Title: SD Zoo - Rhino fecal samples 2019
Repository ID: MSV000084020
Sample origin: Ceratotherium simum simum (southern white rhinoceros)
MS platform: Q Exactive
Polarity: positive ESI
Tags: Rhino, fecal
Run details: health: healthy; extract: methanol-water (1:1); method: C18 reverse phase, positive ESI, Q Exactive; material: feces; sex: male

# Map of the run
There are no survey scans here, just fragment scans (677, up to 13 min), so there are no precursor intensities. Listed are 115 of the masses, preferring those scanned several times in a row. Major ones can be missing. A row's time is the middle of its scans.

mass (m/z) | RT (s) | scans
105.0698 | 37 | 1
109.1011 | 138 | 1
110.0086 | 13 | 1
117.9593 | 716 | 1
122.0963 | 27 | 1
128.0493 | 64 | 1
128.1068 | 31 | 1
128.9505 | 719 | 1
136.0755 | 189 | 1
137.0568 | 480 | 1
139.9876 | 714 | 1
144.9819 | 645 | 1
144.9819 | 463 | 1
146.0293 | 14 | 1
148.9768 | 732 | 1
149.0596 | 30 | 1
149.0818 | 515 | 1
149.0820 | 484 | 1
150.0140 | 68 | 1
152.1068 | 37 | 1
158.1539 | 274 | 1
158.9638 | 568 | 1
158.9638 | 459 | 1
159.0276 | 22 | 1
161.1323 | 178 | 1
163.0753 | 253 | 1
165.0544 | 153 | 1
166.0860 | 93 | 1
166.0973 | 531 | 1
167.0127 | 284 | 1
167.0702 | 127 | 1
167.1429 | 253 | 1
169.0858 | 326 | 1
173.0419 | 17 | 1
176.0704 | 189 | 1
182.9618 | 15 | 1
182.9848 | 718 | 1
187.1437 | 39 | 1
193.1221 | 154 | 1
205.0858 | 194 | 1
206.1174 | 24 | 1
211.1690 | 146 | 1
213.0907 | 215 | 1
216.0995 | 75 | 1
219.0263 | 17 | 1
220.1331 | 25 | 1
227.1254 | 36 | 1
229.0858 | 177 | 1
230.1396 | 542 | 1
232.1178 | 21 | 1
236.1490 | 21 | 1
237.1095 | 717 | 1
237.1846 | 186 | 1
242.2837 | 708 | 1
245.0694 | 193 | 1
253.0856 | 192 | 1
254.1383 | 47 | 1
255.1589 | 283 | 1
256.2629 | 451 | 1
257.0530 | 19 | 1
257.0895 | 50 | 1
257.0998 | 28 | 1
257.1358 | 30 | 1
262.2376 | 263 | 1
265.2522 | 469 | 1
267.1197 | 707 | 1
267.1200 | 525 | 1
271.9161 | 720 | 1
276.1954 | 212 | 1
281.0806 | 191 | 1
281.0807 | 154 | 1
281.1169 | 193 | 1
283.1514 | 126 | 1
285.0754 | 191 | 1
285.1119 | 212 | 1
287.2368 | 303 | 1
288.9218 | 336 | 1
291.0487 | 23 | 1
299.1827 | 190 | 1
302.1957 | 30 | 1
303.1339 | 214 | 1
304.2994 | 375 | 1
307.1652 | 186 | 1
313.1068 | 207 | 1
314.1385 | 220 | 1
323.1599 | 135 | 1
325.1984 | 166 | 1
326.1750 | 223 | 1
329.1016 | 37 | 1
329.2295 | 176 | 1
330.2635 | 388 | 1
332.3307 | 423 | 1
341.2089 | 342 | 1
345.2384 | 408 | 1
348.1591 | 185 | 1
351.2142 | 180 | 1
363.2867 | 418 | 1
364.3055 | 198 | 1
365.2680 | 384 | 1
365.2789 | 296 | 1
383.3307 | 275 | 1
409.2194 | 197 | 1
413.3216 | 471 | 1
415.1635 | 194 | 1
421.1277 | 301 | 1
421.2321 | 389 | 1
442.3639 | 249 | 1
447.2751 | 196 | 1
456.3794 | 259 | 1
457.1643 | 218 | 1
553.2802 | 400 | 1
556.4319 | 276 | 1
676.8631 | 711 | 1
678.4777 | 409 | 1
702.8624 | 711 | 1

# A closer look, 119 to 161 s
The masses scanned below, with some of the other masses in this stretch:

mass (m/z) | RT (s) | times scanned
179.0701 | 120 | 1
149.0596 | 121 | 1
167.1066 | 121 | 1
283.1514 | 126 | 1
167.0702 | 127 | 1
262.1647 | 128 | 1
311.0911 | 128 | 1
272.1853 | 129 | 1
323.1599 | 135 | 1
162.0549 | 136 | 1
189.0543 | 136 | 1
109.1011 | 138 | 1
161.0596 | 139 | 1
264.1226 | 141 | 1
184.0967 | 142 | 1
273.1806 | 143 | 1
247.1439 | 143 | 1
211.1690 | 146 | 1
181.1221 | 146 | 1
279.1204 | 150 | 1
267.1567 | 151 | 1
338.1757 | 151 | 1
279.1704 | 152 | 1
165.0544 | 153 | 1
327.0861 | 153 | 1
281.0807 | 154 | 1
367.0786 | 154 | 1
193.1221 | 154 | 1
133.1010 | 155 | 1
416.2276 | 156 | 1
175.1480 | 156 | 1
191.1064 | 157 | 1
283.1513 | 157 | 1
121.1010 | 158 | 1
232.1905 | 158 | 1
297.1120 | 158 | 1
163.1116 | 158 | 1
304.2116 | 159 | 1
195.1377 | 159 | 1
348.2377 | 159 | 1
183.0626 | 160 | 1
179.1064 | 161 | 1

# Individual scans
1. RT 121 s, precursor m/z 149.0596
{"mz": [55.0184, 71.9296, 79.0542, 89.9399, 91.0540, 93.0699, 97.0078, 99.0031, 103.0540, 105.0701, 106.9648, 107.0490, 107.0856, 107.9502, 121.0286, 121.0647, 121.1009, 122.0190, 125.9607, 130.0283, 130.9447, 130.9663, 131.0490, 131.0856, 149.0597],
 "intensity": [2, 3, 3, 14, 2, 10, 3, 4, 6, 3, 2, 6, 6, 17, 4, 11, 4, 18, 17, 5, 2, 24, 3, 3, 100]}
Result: Tentative composition C9H9O2+.

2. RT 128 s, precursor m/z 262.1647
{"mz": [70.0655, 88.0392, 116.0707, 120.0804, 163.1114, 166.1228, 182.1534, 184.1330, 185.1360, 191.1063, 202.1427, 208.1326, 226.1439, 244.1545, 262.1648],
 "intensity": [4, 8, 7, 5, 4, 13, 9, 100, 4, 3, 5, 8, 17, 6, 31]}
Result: C12H24NO5+; most likely C12H23NO5 as [M+H]+. No structure assigned.
Assigned peaks: 88.0392 C3H6NO2+; 116.0707 C5H10NO2+; 120.0804 C8H10N+; 166.1228 C10H16NO+; 182.1534 C11H20NO+; 184.1330 C10H18NO2+; 202.1427 C10H20NO3+; 208.1326 C12H18NO2+; 226.1439 C12H20NO3+; 244.1545 C12H22NO4+; 262.1648 C12H24NO5+ precursor

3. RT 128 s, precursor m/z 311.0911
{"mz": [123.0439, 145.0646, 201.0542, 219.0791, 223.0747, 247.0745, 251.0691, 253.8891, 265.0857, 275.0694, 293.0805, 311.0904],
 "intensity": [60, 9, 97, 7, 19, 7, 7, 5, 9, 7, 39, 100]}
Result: Composition C18H15O5+; not identified further.
Assigned peaks: 123.0439 C7H7O2+; 145.0646 C10H9O+; 201.0542 C12H9O3+; 223.0747 C15H11O2+; 247.0745 C17H11O2+; 265.0857 C17H13O3+; 275.0694 C18H11O3+; 293.0805 C18H13O4+; 311.0904 C18H15O5+ precursor

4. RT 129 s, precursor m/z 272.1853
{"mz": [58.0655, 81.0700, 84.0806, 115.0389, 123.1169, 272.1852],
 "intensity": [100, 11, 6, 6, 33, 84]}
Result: C14H26NO4+; most likely C14H25NO4 as [M+H]+. No structure assigned.
Assigned peaks: 58.0655 C3H8N+; 81.0700 C6H9+; 84.0806 C5H10N+; 115.0389 C5H7O3+; 123.1169 C9H15+; 272.1852 C14H26NO4+ precursor
Chance of each structure for C14H25NO4 [M+H]+: COC(=O)CCC(=O)OC1CC(C)(C)NC(C)(C)C1: 0.25; CC1(C)CC(OC(=O)CCCC(=O)O)CC(C)(C)N1: 0.23; CC(CC(=O)OC1CC(C)(C)NC(C)(C)C1)C(=O)O: 0.04; something else: 0.48

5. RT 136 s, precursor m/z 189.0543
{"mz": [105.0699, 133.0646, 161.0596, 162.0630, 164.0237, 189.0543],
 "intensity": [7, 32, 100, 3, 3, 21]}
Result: Composition C11H9O3+; not identified further.
Assigned peaks: 105.0699 C8H9+; 133.0646 C9H9O+; 161.0596 C10H9O2+; 189.0543 C11H9O3+ precursor

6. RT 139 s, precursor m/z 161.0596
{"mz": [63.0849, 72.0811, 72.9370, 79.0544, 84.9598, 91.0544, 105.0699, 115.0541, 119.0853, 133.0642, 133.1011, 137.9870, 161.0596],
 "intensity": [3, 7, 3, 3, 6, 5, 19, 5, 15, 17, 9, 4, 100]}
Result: Composition C10H9O2+; not identified further.
Assigned peaks: 79.0544 C6H7+; 91.0544 C7H7+; 105.0699 C8H9+; 115.0541 C9H7+; 133.0642 C9H9O+; 161.0596 C10H9O2+ precursor

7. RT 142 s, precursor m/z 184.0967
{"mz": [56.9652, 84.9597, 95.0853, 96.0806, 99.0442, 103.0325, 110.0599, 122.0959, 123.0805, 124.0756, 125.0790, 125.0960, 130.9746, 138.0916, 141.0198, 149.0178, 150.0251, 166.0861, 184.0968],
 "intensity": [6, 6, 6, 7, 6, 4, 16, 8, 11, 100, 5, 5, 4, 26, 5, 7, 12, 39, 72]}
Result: C9H14NO3+; most likely C9H13NO3 as [M+H]+. No structure assigned.
Assigned peaks: 95.0853 C7H11+; 96.0806 C6H10N+; 99.0442 C5H7O2+; 110.0599 C6H8NO+; 122.0959 C8H12N+; 123.0805 C8H11O+; 124.0756 C7H10NO+; 125.0960 C8H13O+; 138.0916 C8H12NO+; 166.0861 C9H12NO2+; 184.0968 C9H14NO3+ precursor
Chance of each structure for C9H13NO3 [M+H]+: CC1(C)OC(=O)C2C(=O)NCCC21: 0.07; O=C(O)CC12CCCN1C(=O)CC2 (in silico): 0.04; something else: 0.89

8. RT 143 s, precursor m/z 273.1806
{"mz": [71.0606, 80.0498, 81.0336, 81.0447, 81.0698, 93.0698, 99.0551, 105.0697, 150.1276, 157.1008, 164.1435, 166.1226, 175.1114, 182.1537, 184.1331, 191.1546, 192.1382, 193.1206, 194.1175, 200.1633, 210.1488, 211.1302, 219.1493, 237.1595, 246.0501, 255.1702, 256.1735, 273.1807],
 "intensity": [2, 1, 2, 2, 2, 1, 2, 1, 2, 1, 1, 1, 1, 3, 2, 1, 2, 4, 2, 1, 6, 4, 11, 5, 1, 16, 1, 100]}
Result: C13H25N2O4+; most likely C13H24N2O4 as [M+H]+. No structure assigned.
Assigned peaks: 71.0606 C3H7N2+; 80.0498 C5H6N+; 81.0336 C5H5O+; 81.0447 C4H5N2+; 81.0698 C6H9+; 93.0698 C7H9+; 99.0551 C4H7N2O+; 105.0697 C8H9+; 150.1276 C10H16N+; 157.1008 C12H13+; 164.1435 C11H18N+; 166.1226 C10H16NO+; 175.1114 C12H15O+; 182.1537 C11H20NO+; 184.1331 C10H18NO2+; 191.1546 C12H19N2+; 192.1382 C12H18NO+; 194.1175 C11H16NO2+; 210.1488 C12H20NO2+; 219.1493 C13H19N2O+; 237.1595 C13H21N2O2+; 255.1702 C13H23N2O3+; 273.1807 C13H25N2O4+ precursor

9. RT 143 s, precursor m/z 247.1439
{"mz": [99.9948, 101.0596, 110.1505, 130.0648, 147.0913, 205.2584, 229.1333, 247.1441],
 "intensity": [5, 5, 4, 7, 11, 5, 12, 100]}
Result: Composition C14H19N2O2+; not identified further.
Assigned peaks: 101.0596 C5H9O2+; 130.0648 C9H8N+; 147.0913 C9H11N2+; 229.1333 C14H17N2O+; 247.1441 C14H19N2O2+ precursor

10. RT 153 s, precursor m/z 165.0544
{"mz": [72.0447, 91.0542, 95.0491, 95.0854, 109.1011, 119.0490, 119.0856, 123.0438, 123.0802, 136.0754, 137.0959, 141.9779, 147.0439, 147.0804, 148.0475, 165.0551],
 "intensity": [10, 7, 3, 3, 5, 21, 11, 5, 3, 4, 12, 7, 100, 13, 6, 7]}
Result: Composition C9H9O3+; not identified further.
Assigned peaks: 91.0542 C7H7+; 119.0490 C8H7O+; 123.0438 C7H7O2+; 147.0439 C9H7O2+; 165.0551 C9H9O3+ precursor

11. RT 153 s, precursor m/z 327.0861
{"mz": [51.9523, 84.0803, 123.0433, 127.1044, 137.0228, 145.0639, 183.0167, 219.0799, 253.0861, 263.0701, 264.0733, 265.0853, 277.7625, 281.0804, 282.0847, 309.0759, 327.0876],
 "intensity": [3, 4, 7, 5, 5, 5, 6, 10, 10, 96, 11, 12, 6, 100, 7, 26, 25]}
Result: C18H15O6+; most likely C18H14O6 as [M+H]+. No structure assigned.
Assigned peaks: 123.0433 C7H7O2+; 137.0228 C7H5O3+; 145.0639 C10H9O+; 219.0799 C16H11O+; 253.0861 C16H13O3+; 263.0701 C17H11O3+; 265.0853 C17H13O3+; 281.0804 C17H13O4+; 309.0759 C18H13O5+; 327.0876 C18H15O6+ precursor

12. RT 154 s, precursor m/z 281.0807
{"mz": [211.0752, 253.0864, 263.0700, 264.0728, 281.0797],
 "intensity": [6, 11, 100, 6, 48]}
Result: Composition C17H13O4+; not identified further.
Assigned peaks: 211.0752 C14H11O2+; 253.0864 C16H13O3+; 263.0700 C17H11O3+; 281.0797 C17H13O4+ precursor

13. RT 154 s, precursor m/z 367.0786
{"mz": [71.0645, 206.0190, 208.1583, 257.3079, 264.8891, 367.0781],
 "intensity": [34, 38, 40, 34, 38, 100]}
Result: Tentative composition C18H16NaO7+.

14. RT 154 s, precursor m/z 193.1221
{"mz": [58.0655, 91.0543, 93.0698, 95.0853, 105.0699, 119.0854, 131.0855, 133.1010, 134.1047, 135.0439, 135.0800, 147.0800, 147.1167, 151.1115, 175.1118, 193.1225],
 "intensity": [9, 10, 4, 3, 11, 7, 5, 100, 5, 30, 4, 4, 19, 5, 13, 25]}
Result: Composition C12H17O2+; not identified further.
Assigned peaks: 91.0543 C7H7+; 105.0699 C8H9+; 119.0854 C9H11+; 131.0855 C10H11+; 133.1010 C10H13+; 135.0439 C8H7O2+; 135.0800 C9H11O+; 147.1167 C11H15+; 151.1115 C10H15O+; 175.1118 C12H15O+; 193.1225 C12H17O2+ precursor

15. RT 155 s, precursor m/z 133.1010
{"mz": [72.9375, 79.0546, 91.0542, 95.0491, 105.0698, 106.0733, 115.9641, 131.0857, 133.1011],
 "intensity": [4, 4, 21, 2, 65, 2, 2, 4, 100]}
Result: Composition C10H13+; not identified further.
Assigned peaks: 79.0546 C6H7+; 91.0542 C7H7+; 105.0698 C8H9+; 133.1011 C10H13+ precursor

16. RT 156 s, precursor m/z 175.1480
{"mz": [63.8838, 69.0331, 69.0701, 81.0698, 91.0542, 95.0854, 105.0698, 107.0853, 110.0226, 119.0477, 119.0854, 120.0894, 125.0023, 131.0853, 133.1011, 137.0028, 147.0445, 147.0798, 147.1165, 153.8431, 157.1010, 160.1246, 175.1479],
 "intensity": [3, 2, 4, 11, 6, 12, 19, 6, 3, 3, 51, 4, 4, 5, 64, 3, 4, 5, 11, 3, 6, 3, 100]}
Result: Composition C13H19+; not identified further.
Assigned peaks: 69.0701 C5H9+; 81.0698 C6H9+; 91.0542 C7H7+; 95.0854 C7H11+; 105.0698 C8H9+; 107.0853 C8H11+; 119.0854 C9H11+; 131.0853 C10H11+; 133.1011 C10H13+; 147.1165 C11H15+; 175.1479 C13H19+ precursor
Chance of each structure for C13H20O [M+H-H2O]+: 2,5,5-trimethyl-1,3,6,7-tetrahydronaphthalen-2-ol, CC1(O)CC=C2C(=CCCC2(C)C)C1: 0.12; CC1=CC2=CC(O)CC(C)(C)C2CC1 (in silico): 0.03; something else: 0.85

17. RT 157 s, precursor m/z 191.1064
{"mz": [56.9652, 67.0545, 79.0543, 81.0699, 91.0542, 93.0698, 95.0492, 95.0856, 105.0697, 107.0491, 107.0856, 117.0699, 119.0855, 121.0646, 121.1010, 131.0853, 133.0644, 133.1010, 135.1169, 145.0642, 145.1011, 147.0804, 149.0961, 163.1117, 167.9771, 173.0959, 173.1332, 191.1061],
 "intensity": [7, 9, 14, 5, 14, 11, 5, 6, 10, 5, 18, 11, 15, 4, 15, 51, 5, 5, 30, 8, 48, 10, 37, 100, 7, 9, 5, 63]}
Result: Composition C12H15O2+; not identified further.
Assigned peaks: 67.0545 C5H7+; 79.0543 C6H7+; 81.0699 C6H9+; 91.0542 C7H7+; 93.0698 C7H9+; 95.0492 C6H7O+; 95.0856 C7H11+; 105.0697 C8H9+; 107.0491 C7H7O+; 107.0856 C8H11+; 117.0699 C9H9+; 119.0855 C9H11+; 121.0646 C8H9O+; 121.1010 C9H13+; 131.0853 C10H11+; 133.0644 C9H9O+; 133.1010 C10H13+; 135.1169 C10H15+; 145.0642 C10H9O+; 145.1011 C11H13+; 147.0804 C10H11O+; 149.0961 C10H13O+; 163.1117 C11H15O+; 173.0959 C12H13O+; 191.1061 C12H15O2+ precursor

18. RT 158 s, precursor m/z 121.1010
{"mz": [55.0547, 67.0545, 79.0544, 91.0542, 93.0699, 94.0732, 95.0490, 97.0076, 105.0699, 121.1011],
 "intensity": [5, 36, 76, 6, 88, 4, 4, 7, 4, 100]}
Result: Composition C9H13+; not identified further.
Assigned peaks: 55.0547 C4H7+; 67.0545 C5H7+; 79.0544 C6H7+; 91.0542 C7H7+; 93.0699 C7H9+; 105.0699 C8H9+; 121.1011 C9H13+ precursor

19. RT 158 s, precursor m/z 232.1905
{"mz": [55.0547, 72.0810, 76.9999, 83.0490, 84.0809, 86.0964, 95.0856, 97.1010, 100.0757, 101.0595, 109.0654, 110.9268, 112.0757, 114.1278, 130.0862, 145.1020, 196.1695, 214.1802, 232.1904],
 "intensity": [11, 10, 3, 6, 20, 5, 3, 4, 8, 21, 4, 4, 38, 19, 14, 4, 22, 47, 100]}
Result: C12H26NO3+; most likely C12H25NO3 as [M+H]+. No structure assigned.
Assigned peaks: 55.0547 C4H7+; 72.0810 C4H10N+; 83.0490 C5H7O+; 84.0809 C5H10N+; 86.0964 C5H12N+; 95.0856 C7H11+; 97.1010 C7H13+; 100.0757 C5H10NO+; 101.0595 C5H9O2+; 109.0654 C7H9O+; 112.0757 C6H10NO+; 114.1278 C7H16N+; 130.0862 C6H12NO2+; 196.1695 C12H22NO+; 214.1802 C12H24NO2+; 232.1904 C12H26NO3+ precursor

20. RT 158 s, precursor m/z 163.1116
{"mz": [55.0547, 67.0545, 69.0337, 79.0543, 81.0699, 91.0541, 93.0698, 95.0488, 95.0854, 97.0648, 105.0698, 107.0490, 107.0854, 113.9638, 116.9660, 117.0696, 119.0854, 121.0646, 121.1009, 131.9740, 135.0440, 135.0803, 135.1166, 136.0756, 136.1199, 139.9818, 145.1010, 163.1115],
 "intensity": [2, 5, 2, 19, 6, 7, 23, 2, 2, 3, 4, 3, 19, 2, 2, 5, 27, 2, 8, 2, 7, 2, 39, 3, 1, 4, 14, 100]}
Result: Composition C11H15O+; not identified further.
Assigned peaks: 55.0547 C4H7+; 67.0545 C5H7+; 69.0337 C4H5O+; 79.0543 C6H7+; 81.0699 C6H9+; 91.0541 C7H7+; 93.0698 C7H9+; 95.0488 C6H7O+; 97.0648 C6H9O+; 105.0698 C8H9+; 107.0490 C7H7O+; 107.0854 C8H11+; 117.0696 C9H9+; 119.0854 C9H11+; 121.0646 C8H9O+; 121.1009 C9H13+; 135.0803 C9H11O+; 135.1166 C10H15+; 145.1010 C11H13+; 163.1115 C11H15O+ precursor

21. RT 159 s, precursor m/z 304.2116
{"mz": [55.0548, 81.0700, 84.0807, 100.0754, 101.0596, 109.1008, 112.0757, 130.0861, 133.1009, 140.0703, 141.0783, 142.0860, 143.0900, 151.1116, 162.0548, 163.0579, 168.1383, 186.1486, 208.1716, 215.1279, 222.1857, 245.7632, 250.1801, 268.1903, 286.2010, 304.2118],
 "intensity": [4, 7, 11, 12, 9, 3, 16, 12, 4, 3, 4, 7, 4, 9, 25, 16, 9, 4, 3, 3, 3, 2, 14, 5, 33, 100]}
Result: C15H30NO5+; most likely C15H29NO5 as [M+H]+. No structure assigned.
Assigned peaks: 55.0548 C4H7+; 81.0700 C6H9+; 84.0807 C5H10N+; 100.0754 C5H10NO+; 101.0596 C5H9O2+; 109.1008 C8H13+; 112.0757 C6H10NO+; 130.0861 C6H12NO2+; 133.1009 C10H13+; 140.0703 C7H10NO2+; 142.0860 C7H12NO2+; 151.1116 C10H15O+; 168.1383 C10H18NO+; 186.1486 C10H20NO2+; 215.1279 C11H19O4+; 222.1857 C14H24NO+; 250.1801 C15H24NO2+; 268.1903 C15H26NO3+; 286.2010 C15H28NO4+; 304.2118 C15H30NO5+ precursor

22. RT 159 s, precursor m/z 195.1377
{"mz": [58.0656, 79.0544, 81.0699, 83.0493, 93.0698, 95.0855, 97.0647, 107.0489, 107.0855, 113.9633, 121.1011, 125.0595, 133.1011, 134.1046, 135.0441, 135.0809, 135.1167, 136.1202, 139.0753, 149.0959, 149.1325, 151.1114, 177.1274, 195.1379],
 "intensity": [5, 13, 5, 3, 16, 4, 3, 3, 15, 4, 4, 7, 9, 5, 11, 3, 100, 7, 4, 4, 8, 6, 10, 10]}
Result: Composition C12H19O2+; not identified further.
Assigned peaks: 79.0544 C6H7+; 81.0699 C6H9+; 93.0698 C7H9+; 107.0855 C8H11+; 121.1011 C9H13+; 125.0595 C7H9O2+; 133.1011 C10H13+; 135.1167 C10H15+; 139.0753 C8H11O2+; 149.1325 C11H17+; 151.1114 C10H15O+; 177.1274 C12H17O+; 195.1379 C12H19O2+ precursor

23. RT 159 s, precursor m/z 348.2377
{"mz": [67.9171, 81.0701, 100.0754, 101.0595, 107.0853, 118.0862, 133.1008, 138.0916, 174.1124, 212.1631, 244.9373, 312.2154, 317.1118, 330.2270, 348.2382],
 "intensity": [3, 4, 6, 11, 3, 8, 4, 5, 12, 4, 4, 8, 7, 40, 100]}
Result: C17H34NO6+; most likely C17H33NO6 as [M+H]+. No structure assigned.
Assigned peaks: 81.0701 C6H9+; 100.0754 C5H10NO+; 101.0595 C5H9O2+; 107.0853 C8H11+; 118.0862 C5H12NO2+; 133.1008 C10H13+; 138.0916 C8H12NO+; 174.1124 C8H16NO3+; 330.2270 C17H32NO5+; 348.2382 C17H34NO6+ precursor

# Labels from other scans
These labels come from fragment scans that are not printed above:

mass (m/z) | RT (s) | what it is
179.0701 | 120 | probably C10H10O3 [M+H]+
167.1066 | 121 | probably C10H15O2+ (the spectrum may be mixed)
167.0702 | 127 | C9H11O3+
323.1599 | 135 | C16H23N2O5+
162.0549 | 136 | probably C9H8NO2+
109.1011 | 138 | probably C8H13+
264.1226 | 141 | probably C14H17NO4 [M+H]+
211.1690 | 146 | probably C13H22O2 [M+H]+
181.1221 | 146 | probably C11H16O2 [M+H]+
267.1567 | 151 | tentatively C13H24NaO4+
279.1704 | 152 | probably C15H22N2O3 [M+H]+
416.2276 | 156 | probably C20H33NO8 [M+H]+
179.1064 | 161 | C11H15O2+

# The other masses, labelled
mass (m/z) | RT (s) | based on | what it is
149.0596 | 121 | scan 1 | tentatively C9H9O2+
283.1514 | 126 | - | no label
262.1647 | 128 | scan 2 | probably C12H23NO5 [M+H]+
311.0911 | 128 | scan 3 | C18H15O5+
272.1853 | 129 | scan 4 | probably C14H25NO4 [M+H]+
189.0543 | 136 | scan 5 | C11H9O3+
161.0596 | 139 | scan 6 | C10H9O2+
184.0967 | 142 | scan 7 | probably C9H13NO3 [M+H]+
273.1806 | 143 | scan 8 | probably C13H24N2O4 [M+H]+
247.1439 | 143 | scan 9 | C14H19N2O2+
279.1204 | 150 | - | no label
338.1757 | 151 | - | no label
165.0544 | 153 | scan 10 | C9H9O3+
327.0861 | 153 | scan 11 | probably C18H14O6 [M+H]+
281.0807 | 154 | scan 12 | C17H13O4+
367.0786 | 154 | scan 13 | tentatively C18H16NaO7+
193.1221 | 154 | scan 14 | C12H17O2+
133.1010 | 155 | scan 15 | C10H13+
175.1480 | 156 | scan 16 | C13H19+
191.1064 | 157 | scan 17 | C12H15O2+
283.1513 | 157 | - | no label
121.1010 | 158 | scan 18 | C9H13+
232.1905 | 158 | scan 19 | probably C12H25NO3 [M+H]+
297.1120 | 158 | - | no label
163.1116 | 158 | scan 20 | C11H15O+
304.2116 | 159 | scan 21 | probably C15H29NO5 [M+H]+
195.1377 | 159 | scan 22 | C12H19O2+
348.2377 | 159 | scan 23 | probably C17H33NO6 [M+H]+
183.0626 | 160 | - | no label